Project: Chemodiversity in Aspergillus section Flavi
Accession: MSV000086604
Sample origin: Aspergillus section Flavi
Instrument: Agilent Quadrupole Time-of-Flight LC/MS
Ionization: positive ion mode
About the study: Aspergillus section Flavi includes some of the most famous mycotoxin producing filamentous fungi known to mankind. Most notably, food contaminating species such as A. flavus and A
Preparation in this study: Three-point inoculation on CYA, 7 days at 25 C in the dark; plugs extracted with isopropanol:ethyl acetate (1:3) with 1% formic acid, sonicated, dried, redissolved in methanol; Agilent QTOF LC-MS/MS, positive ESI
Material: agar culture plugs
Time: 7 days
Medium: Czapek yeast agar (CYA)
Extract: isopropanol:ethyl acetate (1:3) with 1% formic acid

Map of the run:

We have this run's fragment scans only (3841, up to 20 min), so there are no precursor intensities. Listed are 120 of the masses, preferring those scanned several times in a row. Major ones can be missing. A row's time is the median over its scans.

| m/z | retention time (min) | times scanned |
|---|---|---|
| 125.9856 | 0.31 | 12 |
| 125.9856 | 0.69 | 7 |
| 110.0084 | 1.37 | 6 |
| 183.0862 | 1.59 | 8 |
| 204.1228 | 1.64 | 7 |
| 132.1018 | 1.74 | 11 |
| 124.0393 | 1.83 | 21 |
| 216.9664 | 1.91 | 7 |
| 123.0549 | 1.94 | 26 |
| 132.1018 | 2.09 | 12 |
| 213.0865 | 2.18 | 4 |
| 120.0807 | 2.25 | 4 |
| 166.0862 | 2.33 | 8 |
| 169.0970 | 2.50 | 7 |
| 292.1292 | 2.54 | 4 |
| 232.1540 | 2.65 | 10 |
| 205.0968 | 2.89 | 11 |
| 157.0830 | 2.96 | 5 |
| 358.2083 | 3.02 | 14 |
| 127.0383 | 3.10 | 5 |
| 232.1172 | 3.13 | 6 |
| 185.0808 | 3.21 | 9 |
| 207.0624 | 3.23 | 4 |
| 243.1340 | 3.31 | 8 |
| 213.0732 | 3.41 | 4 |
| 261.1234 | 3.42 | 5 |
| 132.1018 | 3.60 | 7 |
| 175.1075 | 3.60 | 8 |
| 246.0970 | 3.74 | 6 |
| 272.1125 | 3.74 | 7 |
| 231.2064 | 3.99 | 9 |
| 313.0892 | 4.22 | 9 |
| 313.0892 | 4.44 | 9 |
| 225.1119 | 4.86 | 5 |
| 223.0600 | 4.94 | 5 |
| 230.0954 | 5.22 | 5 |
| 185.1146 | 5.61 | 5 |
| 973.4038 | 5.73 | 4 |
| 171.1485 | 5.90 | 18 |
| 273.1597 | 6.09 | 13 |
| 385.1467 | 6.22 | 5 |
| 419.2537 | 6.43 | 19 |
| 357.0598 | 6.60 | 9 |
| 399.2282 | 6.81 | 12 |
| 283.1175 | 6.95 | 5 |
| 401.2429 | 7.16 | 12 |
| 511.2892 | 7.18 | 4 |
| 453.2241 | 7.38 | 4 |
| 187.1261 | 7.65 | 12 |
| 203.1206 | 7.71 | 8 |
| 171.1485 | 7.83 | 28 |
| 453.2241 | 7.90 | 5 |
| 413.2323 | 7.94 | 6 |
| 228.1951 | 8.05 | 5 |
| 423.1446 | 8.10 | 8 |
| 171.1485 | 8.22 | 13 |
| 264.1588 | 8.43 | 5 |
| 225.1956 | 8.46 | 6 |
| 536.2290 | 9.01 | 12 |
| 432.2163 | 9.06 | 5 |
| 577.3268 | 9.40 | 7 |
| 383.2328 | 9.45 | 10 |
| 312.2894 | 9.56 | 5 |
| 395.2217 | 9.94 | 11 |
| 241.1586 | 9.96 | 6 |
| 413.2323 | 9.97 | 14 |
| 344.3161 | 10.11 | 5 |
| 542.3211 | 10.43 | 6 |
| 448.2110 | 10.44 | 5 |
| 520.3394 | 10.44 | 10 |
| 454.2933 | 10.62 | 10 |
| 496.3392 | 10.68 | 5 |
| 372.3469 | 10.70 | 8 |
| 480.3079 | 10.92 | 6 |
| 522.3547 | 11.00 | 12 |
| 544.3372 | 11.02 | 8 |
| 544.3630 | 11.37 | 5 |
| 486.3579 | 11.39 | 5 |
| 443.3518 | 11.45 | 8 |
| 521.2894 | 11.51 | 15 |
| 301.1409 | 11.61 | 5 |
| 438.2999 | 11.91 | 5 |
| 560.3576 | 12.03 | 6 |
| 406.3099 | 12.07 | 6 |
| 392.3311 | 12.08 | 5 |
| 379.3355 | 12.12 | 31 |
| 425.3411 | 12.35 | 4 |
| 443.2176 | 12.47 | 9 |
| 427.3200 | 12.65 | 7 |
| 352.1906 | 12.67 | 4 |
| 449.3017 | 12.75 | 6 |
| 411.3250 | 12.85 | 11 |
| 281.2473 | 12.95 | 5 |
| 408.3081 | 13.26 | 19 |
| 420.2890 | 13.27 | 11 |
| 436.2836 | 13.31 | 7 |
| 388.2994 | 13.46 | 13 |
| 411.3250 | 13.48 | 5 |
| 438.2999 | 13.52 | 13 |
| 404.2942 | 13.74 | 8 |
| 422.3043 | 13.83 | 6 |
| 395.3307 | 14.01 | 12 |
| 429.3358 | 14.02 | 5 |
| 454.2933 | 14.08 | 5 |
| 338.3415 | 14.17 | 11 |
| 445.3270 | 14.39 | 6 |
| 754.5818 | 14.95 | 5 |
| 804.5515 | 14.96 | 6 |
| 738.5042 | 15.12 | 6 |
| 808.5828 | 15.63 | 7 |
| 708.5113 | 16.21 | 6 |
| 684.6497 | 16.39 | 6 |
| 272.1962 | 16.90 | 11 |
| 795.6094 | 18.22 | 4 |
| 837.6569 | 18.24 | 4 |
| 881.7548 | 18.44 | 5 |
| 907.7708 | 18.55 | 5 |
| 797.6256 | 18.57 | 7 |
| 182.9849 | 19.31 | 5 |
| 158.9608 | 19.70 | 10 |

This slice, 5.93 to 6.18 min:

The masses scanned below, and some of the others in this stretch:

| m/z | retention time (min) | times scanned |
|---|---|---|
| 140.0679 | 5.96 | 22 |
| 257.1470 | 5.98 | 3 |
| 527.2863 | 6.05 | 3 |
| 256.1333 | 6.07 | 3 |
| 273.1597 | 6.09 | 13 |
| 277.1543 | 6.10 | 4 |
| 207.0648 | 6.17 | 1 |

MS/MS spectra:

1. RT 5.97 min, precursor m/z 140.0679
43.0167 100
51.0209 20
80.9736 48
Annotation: Ion formula probably C5H11NNaO2+. Possibly formed in the source.

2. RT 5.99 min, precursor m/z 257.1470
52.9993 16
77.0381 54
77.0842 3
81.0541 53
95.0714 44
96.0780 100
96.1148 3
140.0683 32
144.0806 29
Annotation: Ion formula probably C10H22N2NaO4+.
Fragment ions: m/z 52.9993 CH2NaO+; m/z 77.0381 C6H5+; m/z 96.0780 C4H11NNa+; m/z 140.0683 C5H11NNaO2+

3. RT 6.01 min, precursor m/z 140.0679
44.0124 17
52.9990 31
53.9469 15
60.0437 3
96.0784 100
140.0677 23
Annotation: Ion C5H11NNaO2+, likely [M+Na]+ of C5H11NO2; structure open.
Fragment ions: m/z 44.0124 CH2NO+ (C4H9NaO lost); m/z 52.9990 CH2NaO+ (C4H9NO lost); m/z 96.0784 C4H11NNa+ (CO2 lost); m/z 140.0677 precursor
Candidates for C5H11NO2 [M+Na]+, with the chance of each: 0.10 Amyl nitrite, CC(C)CCON=O; 0.04 VALINE, CC(C)C(N)C(=O)O; 0.86 something else

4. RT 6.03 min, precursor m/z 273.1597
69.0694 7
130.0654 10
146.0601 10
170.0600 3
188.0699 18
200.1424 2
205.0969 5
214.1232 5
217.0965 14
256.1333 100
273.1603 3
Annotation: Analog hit: Tryptophan butyl ester | CCCCOC(=O)C(N)Cc1c[nH]c2ccccc12 | [M+H]+ | delta +12.0000 | +C. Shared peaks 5, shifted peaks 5. Likely C16H20N2O2, observed as [M+H]+. Treat the relationship as a lead only.
Fragment ions: m/z 69.0694 C5H9+; m/z 130.0654 C9H8N+; m/z 146.0601 C9H8NO+; m/z 170.0600 C11H8NO+; m/z 188.0699 C11H10NO2+ (C5H11N lost); m/z 214.1232 C14H16NO+ (C2H5NO lost); m/z 256.1333 C16H18NO2+ (NH3 lost); m/z 273.1603 precursor

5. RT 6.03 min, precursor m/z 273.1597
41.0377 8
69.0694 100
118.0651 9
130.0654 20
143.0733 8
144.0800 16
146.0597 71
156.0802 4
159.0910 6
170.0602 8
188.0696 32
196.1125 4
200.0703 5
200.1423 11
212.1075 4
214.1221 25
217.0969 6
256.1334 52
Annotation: Ion C16H21N2O2+, likely [M+H]+ of C16H20N2O2; structure open. Likely class: Indoles and derivatives.
Fragment ions: m/z 41.0377 C3H5+; m/z 69.0694 C5H9+; m/z 118.0651 C8H8N+; m/z 130.0654 C9H8N+; m/z 144.0800 C10H10N+; m/z 146.0597 C9H8NO+; m/z 156.0802 C11H10N+; m/z 159.0910 C10H11N2+; m/z 170.0602 C11H8NO+; m/z 188.0696 C11H10NO2+ (C5H11N lost); m/z 196.1125 C14H14N+ (C2H7NO2 lost); m/z 200.0703 C12H10NO2+ (C4H11N lost); m/z 200.1423 C14H18N+ (C2H3NO2 lost); m/z 212.1075 C14H14NO+ (C2H7NO lost); m/z 214.1221 C14H16NO+ (C2H5NO lost); m/z 217.0969 C12H13N2O2+ (C4H8 lost); m/z 256.1334 C16H18NO2+ (NH3 lost)
Candidates for C16H20N2O2 [M+H]+, with the chance of each: 0.05 2-amino-3-[1-(3-methylbut-2-enyl)indol-3-yl]propanoic acid, CC(C)=CCn1cc(CC(N)C(=O)O)c2ccccc21; 0.04 CC(C)=CCc1cccc2[nH]cc(CC(N)C(=O)O)c12; 0.03 7-(3-methylbut-2-enyl)-tryptophan, CC(C)=CCc1cccc2c(CC(N)C(=O)O)c[nH]c12; 0.03 R-n-dmat, C=CC(C)(C)n1cc(CC(N)C(=O)O)c2ccccc21; 0.85 something else

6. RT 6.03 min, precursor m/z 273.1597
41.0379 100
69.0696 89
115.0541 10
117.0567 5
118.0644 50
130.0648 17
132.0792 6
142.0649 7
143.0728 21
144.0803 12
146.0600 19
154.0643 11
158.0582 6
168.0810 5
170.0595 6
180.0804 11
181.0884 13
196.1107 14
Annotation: Ion formula C16H21N2O2+; adduct and structure open.
Fragment ions: m/z 41.0379 C3H5+; m/z 69.0696 C5H9+; m/z 115.0541 C9H7+; m/z 118.0644 C8H8N+; m/z 130.0648 C9H8N+; m/z 142.0649 C10H8N+; m/z 143.0728 C10H9N+•; m/z 144.0803 C10H10N+; m/z 146.0600 C9H8NO+; m/z 154.0643 C11H8N+; m/z 168.0810 C12H10N+; m/z 170.0595 C11H8NO+; m/z 180.0804 C13H10N+; m/z 181.0884 C13H11N+•
Candidates for C16H20N2O2 [M+H]+, with the chance of each: 0.04 2-amino-3-[1-(3-methylbut-2-enyl)indol-3-yl]propanoic acid, CC(C)=CCn1cc(CC(N)C(=O)O)c2ccccc21; 0.04 R-n-dmat, C=CC(C)(C)n1cc(CC(N)C(=O)O)c2ccccc21; 0.04 CC(C)=CCc1cccc2[nH]cc(CC(N)C(=O)O)c12; 0.88 something else

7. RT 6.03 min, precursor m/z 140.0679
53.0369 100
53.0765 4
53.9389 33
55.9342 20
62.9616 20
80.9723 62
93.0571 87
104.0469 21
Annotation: Ion formula probably C5H11NNaO2+. This scan alone may not settle the call. Much of the strong signal is not assigned to this ion.

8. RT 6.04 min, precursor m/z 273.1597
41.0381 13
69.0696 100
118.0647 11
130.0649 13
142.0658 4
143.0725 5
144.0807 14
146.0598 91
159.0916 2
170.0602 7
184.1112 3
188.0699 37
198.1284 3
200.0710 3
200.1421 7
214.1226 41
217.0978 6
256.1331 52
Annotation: Ion C16H21N2O2+, likely [M+H]+ of C16H20N2O2; structure open. Likely class: Indoles and derivatives.
Fragment ions: m/z 41.0381 C3H5+; m/z 69.0696 C5H9+; m/z 118.0647 C8H8N+; m/z 130.0649 C9H8N+; m/z 144.0807 C10H10N+; m/z 146.0598 C9H8NO+; m/z 170.0602 C11H8NO+; m/z 188.0699 C11H10NO2+ (C5H11N lost); m/z 200.1421 C14H18N+ (C2H3NO2 lost); m/z 214.1226 C14H16NO+ (C2H5NO lost); m/z 256.1331 C16H18NO2+ (NH3 lost)
Candidates for C16H20N2O2 [M+H]+, with the chance of each: 0.05 2-amino-3-[1-(3-methylbut-2-enyl)indol-3-yl]propanoic acid, CC(C)=CCn1cc(CC(N)C(=O)O)c2ccccc21; 0.04 CC(C)=CCc1cccc2[nH]cc(CC(N)C(=O)O)c12; 0.03 7-(3-methylbut-2-enyl)-tryptophan, CC(C)=CCc1cccc2c(CC(N)C(=O)O)c[nH]c12; 0.03 R-n-dmat, C=CC(C)(C)n1cc(CC(N)C(=O)O)c2ccccc21; 0.85 something else

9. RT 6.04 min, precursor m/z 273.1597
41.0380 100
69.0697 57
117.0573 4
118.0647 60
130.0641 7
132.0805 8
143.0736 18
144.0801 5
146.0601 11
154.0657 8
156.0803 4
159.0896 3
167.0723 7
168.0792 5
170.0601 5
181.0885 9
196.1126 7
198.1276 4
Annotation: Ion formula C16H21N2O2+; adduct and structure open.
Fragment ions: m/z 41.0380 C3H5+; m/z 69.0697 C5H9+; m/z 118.0647 C8H8N+; m/z 130.0641 C9H8N+; m/z 132.0805 C9H10N+; m/z 143.0736 C10H9N+•; m/z 144.0801 C10H10N+; m/z 146.0601 C9H8NO+; m/z 154.0657 C11H8N+; m/z 156.0803 C11H10N+; m/z 170.0601 C11H8NO+; m/z 196.1126 C14H14N+ (C2H7NO2 lost); m/z 198.1276 C14H16N+ (C2H5NO2 lost)
Candidates for C16H20N2O2 [M+H]+, with the chance of each: 0.04 2-amino-3-[1-(3-methylbut-2-enyl)indol-3-yl]propanoic acid, CC(C)=CCn1cc(CC(N)C(=O)O)c2ccccc21; 0.04 R-n-dmat, C=CC(C)(C)n1cc(CC(N)C(=O)O)c2ccccc21; 0.04 CC(C)=CCc1cccc2[nH]cc(CC(N)C(=O)O)c12; 0.88 something else

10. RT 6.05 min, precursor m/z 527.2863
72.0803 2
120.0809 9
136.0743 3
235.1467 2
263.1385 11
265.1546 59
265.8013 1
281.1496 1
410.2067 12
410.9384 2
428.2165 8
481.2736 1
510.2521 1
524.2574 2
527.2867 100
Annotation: Ion C28H39N4O6+, likely [M+H]+ of C28H38N4O6; structure open.
Fragment ions: m/z 120.0809 C8H10N+; m/z 263.1385 C14H19N2O3+; m/z 265.1546 C14H21N2O3+; m/z 410.2067 C23H28N3O4+; m/z 428.2165 C23H30N3O5+ (C5H9NO lost); m/z 527.2867 precursor
Candidates for C28H38N4O6 [M+H]+, with the chance of each: 0.18 CC(C)C(N)C(=O)NC(Cc1ccc(O)cc1)C(=O)NC(Cc1ccccc1)C(=O)NC(C(=O)O)C(C)C (in silico); 0.82 something else

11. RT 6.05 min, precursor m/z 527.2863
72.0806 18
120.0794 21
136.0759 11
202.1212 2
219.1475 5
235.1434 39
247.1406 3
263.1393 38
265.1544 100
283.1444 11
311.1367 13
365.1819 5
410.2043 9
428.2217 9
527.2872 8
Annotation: Ion C28H39N4O6+, likely [M+H]+ of C28H38N4O6; structure open. Likely class: Polypeptides.
Fragment ions: m/z 72.0806 C4H10N+; m/z 136.0759 C8H10NO+; m/z 235.1434 C13H19N2O2+; m/z 263.1393 C14H19N2O3+; m/z 265.1544 C14H21N2O3+; m/z 283.1444 C17H19N2O2+; m/z 311.1367 C15H21NO6+•; m/z 365.1819 C17H25N4O5+; m/z 527.2872 precursor
Candidates for C28H38N4O6 [M+H]+, with the chance of each: 0.19 CC(C)C(N)C(=O)NC(Cc1ccc(O)cc1)C(=O)NC(Cc1ccccc1)C(=O)NC(C(=O)O)C(C)C (in silico); 0.81 something else

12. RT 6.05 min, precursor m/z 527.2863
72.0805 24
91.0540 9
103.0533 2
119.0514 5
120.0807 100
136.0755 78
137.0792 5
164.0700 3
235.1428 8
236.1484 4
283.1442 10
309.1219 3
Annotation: Ion C28H39N4O6+, likely [M+H]+ of C28H38N4O6; structure open. Likely class: Polypeptides.
Fragment ions: m/z 72.0805 C4H10N+; m/z 91.0540 C7H7+; m/z 120.0807 C8H10N+; m/z 136.0755 C8H10NO+; m/z 235.1428 C13H19N2O2+; m/z 283.1442 C17H19N2O2+
Candidates for C28H38N4O6 [M+H]+, with the chance of each: 0.20 CC(C)C(N)C(=O)NC(Cc1ccc(O)cc1)C(=O)NC(Cc1ccccc1)C(=O)NC(C(=O)O)C(C)C (in silico); 0.80 something else

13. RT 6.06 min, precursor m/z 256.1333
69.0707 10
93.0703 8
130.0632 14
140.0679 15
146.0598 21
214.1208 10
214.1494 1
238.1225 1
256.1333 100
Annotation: Appears at about the same time as scan 4, and together they fit one molecule, C16H20N2O2, as [M+H]+ there and [M+H-NH3]+ here. So this ion is probably C16H18NO2+.
Fragment ions: m/z 69.0707 C5H9+; m/z 93.0703 C7H9+; m/z 146.0598 C9H8NO+; m/z 238.1225 C16H16NO+ (H2O lost); m/z 256.1333 precursor
Candidates for C16H17NO2 [M+H]+, with the chance of each: 0.42 2-(1H-indol-3-yl)-5,5-dimethylcyclohexane-1,3-dione, CC1(C)CC(=O)C(c2c[nH]c3ccccc23)C(=O)C1; 0.09 3-acetonylidene-7-prenylindolin-2-one, CC(=O)C=C1C(=O)Nc2c(CC=C(C)C)cccc21; 0.05 1-(2-cyclopentyl-2-oxoethyl)quinolin-2-one, O=C(Cn1c(=O)ccc2ccccc21)C1CCCC1; 0.44 something else

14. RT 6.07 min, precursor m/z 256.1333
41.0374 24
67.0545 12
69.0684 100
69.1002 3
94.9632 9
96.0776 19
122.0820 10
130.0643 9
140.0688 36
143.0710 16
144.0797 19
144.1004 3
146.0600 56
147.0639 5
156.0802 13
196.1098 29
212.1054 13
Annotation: Comes out with scan 4, and the two masses fit one molecule, C16H20N2O2, as [M+H]+ there and [M+H-NH3]+ here. The ion is then C16H18NO2+.

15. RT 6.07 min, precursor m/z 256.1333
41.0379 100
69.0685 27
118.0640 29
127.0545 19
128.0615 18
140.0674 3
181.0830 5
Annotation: Comes out with scan 4, and the two masses fit one molecule, C16H20N2O2, as [M+H]+ there and [M+H-NH3]+ here. That would make the ion C16H18NO2+.
Fragment ions: m/z 41.0379 C3H5+; m/z 118.0640 C8H8N+; m/z 127.0545 C10H7+; m/z 128.0615 C10H8+•

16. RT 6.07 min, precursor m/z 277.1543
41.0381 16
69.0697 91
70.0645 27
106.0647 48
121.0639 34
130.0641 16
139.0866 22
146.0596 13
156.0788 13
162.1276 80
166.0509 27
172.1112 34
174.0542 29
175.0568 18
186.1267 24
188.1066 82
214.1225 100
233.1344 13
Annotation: Ion formula C15H21N2O3+; adduct and structure open. This scan alone may not settle the call.
Fragment ions: m/z 41.0381 C3H5+; m/z 69.0697 C5H9+; m/z 70.0645 C4H8N+; m/z 106.0647 C7H8N+; m/z 121.0639 C8H9O+; m/z 130.0641 C9H8N+; m/z 139.0866 C7H11N2O+; m/z 146.0596 C9H8NO+; m/z 162.1276 C11H16N+; m/z 172.1112 C12H14N+; m/z 174.0542 C10H8NO2+; m/z 186.1267 C13H16N+ (C2H5NO3 lost); m/z 188.1066 C12H14NO+ (C3H7NO2 lost); m/z 214.1225 C14H16NO+ (CH5NO2 lost)

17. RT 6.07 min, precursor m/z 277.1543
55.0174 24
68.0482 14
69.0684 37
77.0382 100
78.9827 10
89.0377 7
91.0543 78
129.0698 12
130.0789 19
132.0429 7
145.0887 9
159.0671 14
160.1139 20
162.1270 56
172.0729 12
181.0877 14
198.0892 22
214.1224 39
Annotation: Ion C15H21N2O3+, likely [M+H]+ of C15H20N2O3; structure open.
Fragment ions: m/z 55.0174 C3H3O+; m/z 77.0382 C6H5+; m/z 89.0377 C7H5+; m/z 91.0543 C7H7+; m/z 129.0698 C10H9+; m/z 159.0671 C10H9NO+•; m/z 162.1270 C11H16N+; m/z 181.0877 C13H11N+•; m/z 214.1224 C14H16NO+ (CH5NO2 lost)

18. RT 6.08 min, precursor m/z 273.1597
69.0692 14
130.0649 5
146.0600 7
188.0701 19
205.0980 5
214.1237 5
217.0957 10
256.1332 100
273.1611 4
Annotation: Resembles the [M+H]+ spectrum of Tryptophan butyl ester (CCCCOC(=O)C(N)Cc1c[nH]c2ccccc12, m/z 261.1598); the precursor differs by +C. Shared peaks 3, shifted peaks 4. Formula C16H20N2O2, [M+H]+. The link is tentative.
Fragment ions: m/z 69.0692 C5H9+; m/z 130.0649 C9H8N+; m/z 146.0600 C9H8NO+; m/z 188.0701 C11H10NO2+ (C5H11N lost); m/z 256.1332 C16H18NO2+ (NH3 lost); m/z 273.1611 precursor

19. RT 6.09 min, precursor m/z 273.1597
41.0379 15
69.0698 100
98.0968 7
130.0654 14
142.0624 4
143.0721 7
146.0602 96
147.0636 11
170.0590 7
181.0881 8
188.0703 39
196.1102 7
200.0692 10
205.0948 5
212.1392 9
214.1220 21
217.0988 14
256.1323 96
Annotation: Ion C16H21N2O2+, likely [M+H]+ of C16H20N2O2; structure open. Likely class: Indoles and derivatives.
Fragment ions: m/z 41.0379 C3H5+; m/z 69.0698 C5H9+; m/z 98.0968 C6H12N+; m/z 130.0654 C9H8N+; m/z 146.0602 C9H8NO+; m/z 170.0590 C11H8NO+; m/z 188.0703 C11H10NO2+ (C5H11N lost); m/z 214.1220 C14H16NO+ (C2H5NO lost); m/z 256.1323 C16H18NO2+ (NH3 lost)
Candidates for C16H20N2O2 [M+H]+, with the chance of each: 0.05 2-amino-3-[1-(3-methylbut-2-enyl)indol-3-yl]propanoic acid, CC(C)=CCn1cc(CC(N)C(=O)O)c2ccccc21; 0.04 CC(C)=CCc1cccc2[nH]cc(CC(N)C(=O)O)c12; 0.03 7-(3-methylbut-2-enyl)-tryptophan, CC(C)=CCc1cccc2c(CC(N)C(=O)O)c[nH]c12; 0.03 R-n-dmat, C=CC(C)(C)n1cc(CC(N)C(=O)O)c2ccccc21; 0.85 something else

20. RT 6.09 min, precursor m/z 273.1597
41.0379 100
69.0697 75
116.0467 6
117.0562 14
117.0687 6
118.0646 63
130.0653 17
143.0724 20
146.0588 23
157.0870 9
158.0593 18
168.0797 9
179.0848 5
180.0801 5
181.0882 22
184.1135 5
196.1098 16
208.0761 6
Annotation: Ion formula C16H21N2O2+; adduct and structure open.
Fragment ions: m/z 41.0379 C3H5+; m/z 69.0697 C5H9+; m/z 117.0562 C8H7N+•; m/z 117.0687 C9H9+; m/z 118.0646 C8H8N+; m/z 130.0653 C9H8N+; m/z 143.0724 C10H9N+•; m/z 146.0588 C9H8NO+; m/z 158.0593 C10H8NO+; m/z 168.0797 C12H10N+; m/z 179.0848 C14H11+; m/z 180.0801 C13H10N+; m/z 181.0882 C13H11N+•
Candidates for C16H20N2O2 [M+H]+, with the chance of each: 0.04 2-amino-3-[1-(3-methylbut-2-enyl)indol-3-yl]propanoic acid, CC(C)=CCn1cc(CC(N)C(=O)O)c2ccccc21; 0.04 R-n-dmat, C=CC(C)(C)n1cc(CC(N)C(=O)O)c2ccccc21; 0.04 CC(C)=CCc1cccc2[nH]cc(CC(N)C(=O)O)c12; 0.88 something else

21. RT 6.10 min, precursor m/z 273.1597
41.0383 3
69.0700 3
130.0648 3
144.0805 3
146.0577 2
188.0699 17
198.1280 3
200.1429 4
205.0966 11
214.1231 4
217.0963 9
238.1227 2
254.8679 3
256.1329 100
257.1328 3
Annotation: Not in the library, but it fragments like Tryptophan butyl ester (CCCCOC(=O)C(N)Cc1c[nH]c2ccccc12) offset by +12.0000 = +C. 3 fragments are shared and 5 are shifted. Ion C16H21N2O2+, neutral C16H20N2O2. Treat the relationship as a lead only.
Fragment ions: m/z 69.0700 C5H9+; m/z 130.0648 C9H8N+; m/z 144.0805 C10H10N+; m/z 188.0699 C11H10NO2+ (C5H11N lost); m/z 214.1231 C14H16NO+ (C2H5NO lost); m/z 256.1329 C16H18NO2+ (NH3 lost)

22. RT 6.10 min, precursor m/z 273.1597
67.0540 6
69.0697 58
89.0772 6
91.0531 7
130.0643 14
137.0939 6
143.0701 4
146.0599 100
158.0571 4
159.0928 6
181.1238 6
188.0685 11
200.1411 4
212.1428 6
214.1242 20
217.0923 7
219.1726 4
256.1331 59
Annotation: Ion C16H21N2O2+, likely [M+H]+ of C16H20N2O2; structure open. Likely class: Indoles and derivatives. This scan alone may not settle the call.
Fragment ions: m/z 67.0540 C5H7+; m/z 69.0697 C5H9+; m/z 91.0531 C7H7+; m/z 130.0643 C9H8N+; m/z 146.0599 C9H8NO+; m/z 212.1428 C15H18N+ (CH3NO2 lost); m/z 256.1331 C16H18NO2+ (NH3 lost)
Candidates for C16H20N2O2 [M+H]+, with the chance of each: 0.18 CC(C)=CCc1cccc2[nH]cc(CC(N)C(=O)O)c12; 0.11 R-n-dmat, C=CC(C)(C)n1cc(CC(N)C(=O)O)c2ccccc21; 0.04 2-amino-3-[1-(3-methylbut-2-enyl)indol-3-yl]propanoic acid, CC(C)=CCn1cc(CC(N)C(=O)O)c2ccccc21; 0.03 7-(3-methylbut-2-enyl)-tryptophan, CC(C)=CCc1cccc2c(CC(N)C(=O)O)c[nH]c12; 0.03 CC(C)=CCc1ccc2c(CC(N)C(=O)O)c[nH]c2c1; 0.61 something else

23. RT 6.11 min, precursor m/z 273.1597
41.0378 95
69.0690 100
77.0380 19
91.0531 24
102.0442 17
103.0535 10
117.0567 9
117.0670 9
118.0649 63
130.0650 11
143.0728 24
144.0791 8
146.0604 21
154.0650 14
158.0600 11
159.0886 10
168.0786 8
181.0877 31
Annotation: Ion formula C16H21N2O2+; adduct and structure open.
Fragment ions: m/z 41.0378 C3H5+; m/z 69.0690 C5H9+; m/z 77.0380 C6H5+; m/z 91.0531 C7H7+; m/z 103.0535 C8H7+; m/z 118.0649 C8H8N+; m/z 130.0650 C9H8N+; m/z 143.0728 C10H9N+•; m/z 146.0604 C9H8NO+; m/z 154.0650 C11H8N+; m/z 158.0600 C10H8NO+; m/z 181.0877 C13H11N+•
Candidates for C16H20N2O2 [M+H]+, with the chance of each: 0.04 2-amino-3-[1-(3-methylbut-2-enyl)indol-3-yl]propanoic acid, CC(C)=CCn1cc(CC(N)C(=O)O)c2ccccc21; 0.04 R-n-dmat, C=CC(C)(C)n1cc(CC(N)C(=O)O)c2ccccc21; 0.04 CC(C)=CCc1cccc2[nH]cc(CC(N)C(=O)O)c12; 0.88 something else

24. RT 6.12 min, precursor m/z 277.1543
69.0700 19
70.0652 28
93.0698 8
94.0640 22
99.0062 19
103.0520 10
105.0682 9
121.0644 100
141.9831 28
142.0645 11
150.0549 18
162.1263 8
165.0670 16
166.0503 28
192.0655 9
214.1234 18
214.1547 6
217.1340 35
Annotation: Ion C15H21N2O3+, likely [M+H]+ of C15H20N2O3; structure open.
Fragment ions: m/z 69.0700 C5H9+; m/z 70.0652 C4H8N+; m/z 93.0698 C7H9+; m/z 94.0640 C6H8N+; m/z 121.0644 C8H9O+; m/z 142.0645 C10H8N+; m/z 150.0549 C8H8NO2+; m/z 166.0503 C8H8NO3+; m/z 192.0655 C10H10NO3+ (C5H11N lost); m/z 217.1340 C13H17N2O+ (C2H4O2 lost)

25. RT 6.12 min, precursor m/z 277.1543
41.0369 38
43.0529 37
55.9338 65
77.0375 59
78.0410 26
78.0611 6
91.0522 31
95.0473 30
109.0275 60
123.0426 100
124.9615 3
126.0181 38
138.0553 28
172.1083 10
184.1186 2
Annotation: Ion formula probably C15H21N2O3+. This scan alone may not settle the call.

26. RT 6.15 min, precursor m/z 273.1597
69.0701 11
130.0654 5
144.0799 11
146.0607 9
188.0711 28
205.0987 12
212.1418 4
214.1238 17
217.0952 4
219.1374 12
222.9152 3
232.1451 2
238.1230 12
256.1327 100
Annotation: Ion C16H21N2O2+, likely [M+H]+ of C16H20N2O2; structure open. Likely class: Indoles and derivatives.
Fragment ions: m/z 69.0701 C5H9+; m/z 130.0654 C9H8N+; m/z 144.0799 C10H10N+; m/z 146.0607 C9H8NO+; m/z 188.0711 C11H10NO2+ (C5H11N lost); m/z 219.1374 C14H19O2+ (C2H2N2 lost); m/z 238.1230 C16H16NO+ (H2O + NH3 lost); m/z 256.1327 C16H18NO2+ (NH3 lost)
Candidates for C16H20N2O2 [M+H]+, with the chance of each: 0.17 CC(C)=CCc1cccc2[nH]cc(CC(N)C(=O)O)c12; 0.12 R-n-dmat, C=CC(C)(C)n1cc(CC(N)C(=O)O)c2ccccc21; 0.04 2-amino-3-[1-(3-methylbut-2-enyl)indol-3-yl]propanoic acid, CC(C)=CCn1cc(CC(N)C(=O)O)c2ccccc21; 0.04 7-(3-methylbut-2-enyl)-tryptophan, CC(C)=CCc1cccc2c(CC(N)C(=O)O)c[nH]c12; 0.04 CC(C)=CCc1ccc2c(CC(N)C(=O)O)c[nH]c2c1; 0.59 something else

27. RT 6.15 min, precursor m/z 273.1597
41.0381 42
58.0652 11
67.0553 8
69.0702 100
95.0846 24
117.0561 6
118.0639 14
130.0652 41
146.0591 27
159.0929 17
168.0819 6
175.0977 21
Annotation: Ion formula probably C16H21N2O2+.
Fragment ions: m/z 41.0381 C3H5+; m/z 58.0652 C3H8N+; m/z 69.0702 C5H9+; m/z 95.0846 C7H11+; m/z 118.0639 C8H8N+; m/z 130.0652 C9H8N+; m/z 146.0591 C9H8NO+
Candidates for C16H20N2O2 [M+H]+, with the chance of each: 0.12 C=CC(C)(C)NC(Cc1c[nH]c2ccccc12)C(=O)O; 0.07 R-n-dmat, C=CC(C)(C)n1cc(CC(N)C(=O)O)c2ccccc21; 0.04 2-amino-3-[1-(3-methylbut-2-enyl)indol-3-yl]propanoic acid, CC(C)=CCn1cc(CC(N)C(=O)O)c2ccccc21; 0.77 something else

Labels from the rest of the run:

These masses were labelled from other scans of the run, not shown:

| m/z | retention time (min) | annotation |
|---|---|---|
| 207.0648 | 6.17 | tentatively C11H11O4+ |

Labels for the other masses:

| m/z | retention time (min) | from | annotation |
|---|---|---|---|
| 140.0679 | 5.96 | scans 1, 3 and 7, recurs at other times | probably C5H11NO2 [M+Na]+ (perhaps background, or a peak's tail) |
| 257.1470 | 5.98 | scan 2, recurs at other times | tentatively C10H22N2NaO4+ (perhaps background, or a peak's tail) |
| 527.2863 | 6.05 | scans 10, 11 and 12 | probably C28H38N4O6 [M+H]+ |
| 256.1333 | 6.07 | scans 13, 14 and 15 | probably C16H17NO2 [M+H]+ |
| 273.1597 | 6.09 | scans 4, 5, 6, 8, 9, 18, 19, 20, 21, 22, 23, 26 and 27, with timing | probably [M+NH4]+ of the molecule that gives 256.1333 (C16H17NO2) |
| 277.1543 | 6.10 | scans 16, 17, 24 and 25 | probably C15H20N2O3 [M+H]+ |

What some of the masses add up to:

- At 6.07 min, 2 masses probably come from one molecule, C16H17NO2: 256.1333 [M+H]+ and 273.1597 [M+NH4]+.